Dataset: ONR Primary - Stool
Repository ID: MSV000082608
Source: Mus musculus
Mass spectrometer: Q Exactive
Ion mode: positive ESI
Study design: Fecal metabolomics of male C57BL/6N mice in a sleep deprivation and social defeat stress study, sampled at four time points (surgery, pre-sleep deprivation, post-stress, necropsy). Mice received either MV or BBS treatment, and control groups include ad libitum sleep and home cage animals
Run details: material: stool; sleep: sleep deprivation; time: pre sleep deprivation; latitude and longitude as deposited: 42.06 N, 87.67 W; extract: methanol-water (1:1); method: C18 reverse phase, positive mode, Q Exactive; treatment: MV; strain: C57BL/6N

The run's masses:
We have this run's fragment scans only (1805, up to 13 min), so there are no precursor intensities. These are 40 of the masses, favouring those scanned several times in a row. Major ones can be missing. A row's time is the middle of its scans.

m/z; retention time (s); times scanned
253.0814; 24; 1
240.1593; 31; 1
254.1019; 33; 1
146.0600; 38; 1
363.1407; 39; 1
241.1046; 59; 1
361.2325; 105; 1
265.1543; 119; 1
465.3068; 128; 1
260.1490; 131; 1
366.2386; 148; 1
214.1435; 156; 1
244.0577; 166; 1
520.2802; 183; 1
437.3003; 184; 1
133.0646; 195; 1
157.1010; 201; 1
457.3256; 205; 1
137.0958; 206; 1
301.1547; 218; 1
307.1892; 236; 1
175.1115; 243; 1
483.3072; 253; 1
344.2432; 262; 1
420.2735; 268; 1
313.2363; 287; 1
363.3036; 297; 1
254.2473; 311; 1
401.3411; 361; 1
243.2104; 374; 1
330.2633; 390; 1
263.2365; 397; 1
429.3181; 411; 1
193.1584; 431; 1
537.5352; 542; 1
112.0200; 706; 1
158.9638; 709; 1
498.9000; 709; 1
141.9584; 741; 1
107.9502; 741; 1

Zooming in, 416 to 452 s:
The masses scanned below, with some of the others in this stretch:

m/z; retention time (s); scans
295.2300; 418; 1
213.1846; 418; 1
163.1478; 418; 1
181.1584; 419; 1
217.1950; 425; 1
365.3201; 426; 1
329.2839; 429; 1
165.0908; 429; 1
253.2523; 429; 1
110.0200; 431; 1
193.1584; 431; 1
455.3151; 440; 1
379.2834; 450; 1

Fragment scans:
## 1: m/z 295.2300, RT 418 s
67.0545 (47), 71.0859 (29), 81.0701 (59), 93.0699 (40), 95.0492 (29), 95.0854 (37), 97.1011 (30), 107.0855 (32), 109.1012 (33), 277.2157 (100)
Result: Low-mass fragments fit 95.0854 C7H11+, 95.0492 C6H7O+, 93.0699 C7H9+, 81.0701 C6H9+, 71.0859 C5H11+, 67.0545 C5H7+.

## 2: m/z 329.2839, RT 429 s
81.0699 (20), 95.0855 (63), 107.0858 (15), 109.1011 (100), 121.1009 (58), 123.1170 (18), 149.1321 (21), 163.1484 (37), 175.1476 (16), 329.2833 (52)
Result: Best ion formula, uncertain: C23H37O+. (p = 0.88).
Candidates for C23H36O [M+H]+, with the chance of each: CC(=O)C1(C)CCC2C3CC=C4CC(C)CCC4(C)C3CCC21C 13%; other 87%
Peak formulas, by exact mass: 81.0699 = C6H9+; 95.0855 = C7H11+; 107.0858 = C8H11+; 109.1011 = C8H13+; 121.1009 = C9H13+; 123.1170 = C9H15+; 149.1321 = C11H17+ (C12H20O lost); 163.1484 = C12H19+ (C11H18O lost); 175.1476 = C13H19+ (C10H18O lost); 329.2833 = precursor

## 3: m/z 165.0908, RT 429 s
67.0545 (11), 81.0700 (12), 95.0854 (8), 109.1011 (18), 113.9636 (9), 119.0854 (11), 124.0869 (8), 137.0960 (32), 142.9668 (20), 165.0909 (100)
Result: [M+H]+ of C10H12O2; best candidate, uncertain: Duroquinone, CC1=C(C)C(=O)C(C)=C(C)C1=O. (p = 0.58).
Candidates for C10H12O2 [M+H]+, with the chance of each: Duroquinone, CC1=C(C)C(=O)C(C)=C(C)C1=O 58%; CC1=C2CCC(C)C=C2OC1=O 4%; other 38%
Peak formulas, by exact mass: 67.0545 = C5H7+ (C5H6O2 lost); 81.0700 = C6H9+ (C4H4O2 lost); 95.0854 = C7H11+ (C3H2O2 lost); 109.1011 = C8H13+ (C2O2 lost); 119.0854 = C9H11+ (CH2O2 lost); 137.0960 = C9H13O+ (CO lost); 165.0909 = precursor

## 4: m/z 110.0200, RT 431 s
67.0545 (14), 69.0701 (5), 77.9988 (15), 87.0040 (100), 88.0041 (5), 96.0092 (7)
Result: Unassigned.

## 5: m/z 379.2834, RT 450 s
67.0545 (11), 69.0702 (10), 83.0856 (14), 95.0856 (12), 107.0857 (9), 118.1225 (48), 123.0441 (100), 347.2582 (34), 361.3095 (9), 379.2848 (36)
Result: Likely formula C23H38O4 ([M+H]+, ion C23H39O4+). (p = 0.85).
Peak formulas, by exact mass: 67.0545 = C5H7+; 69.0702 = C5H9+; 83.0856 = C6H11+; 95.0856 = C7H11+; 107.0857 = C8H11+; 123.0441 = C7H7O2+; 347.2582 = C22H35O3+ (CH4O lost); 379.2848 = precursor

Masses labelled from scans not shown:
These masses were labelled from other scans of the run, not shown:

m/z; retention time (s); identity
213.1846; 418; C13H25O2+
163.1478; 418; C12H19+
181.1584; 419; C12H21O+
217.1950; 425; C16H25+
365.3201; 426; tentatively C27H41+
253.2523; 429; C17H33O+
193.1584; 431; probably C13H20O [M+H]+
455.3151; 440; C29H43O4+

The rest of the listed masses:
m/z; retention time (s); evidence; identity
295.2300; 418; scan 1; unknown
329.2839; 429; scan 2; tentatively C23H37O+
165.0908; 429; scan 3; tentatively Duroquinone, C10H12O2 [M+H]+
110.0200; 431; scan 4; unknown
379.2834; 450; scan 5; probably C23H38O4 [M+H]+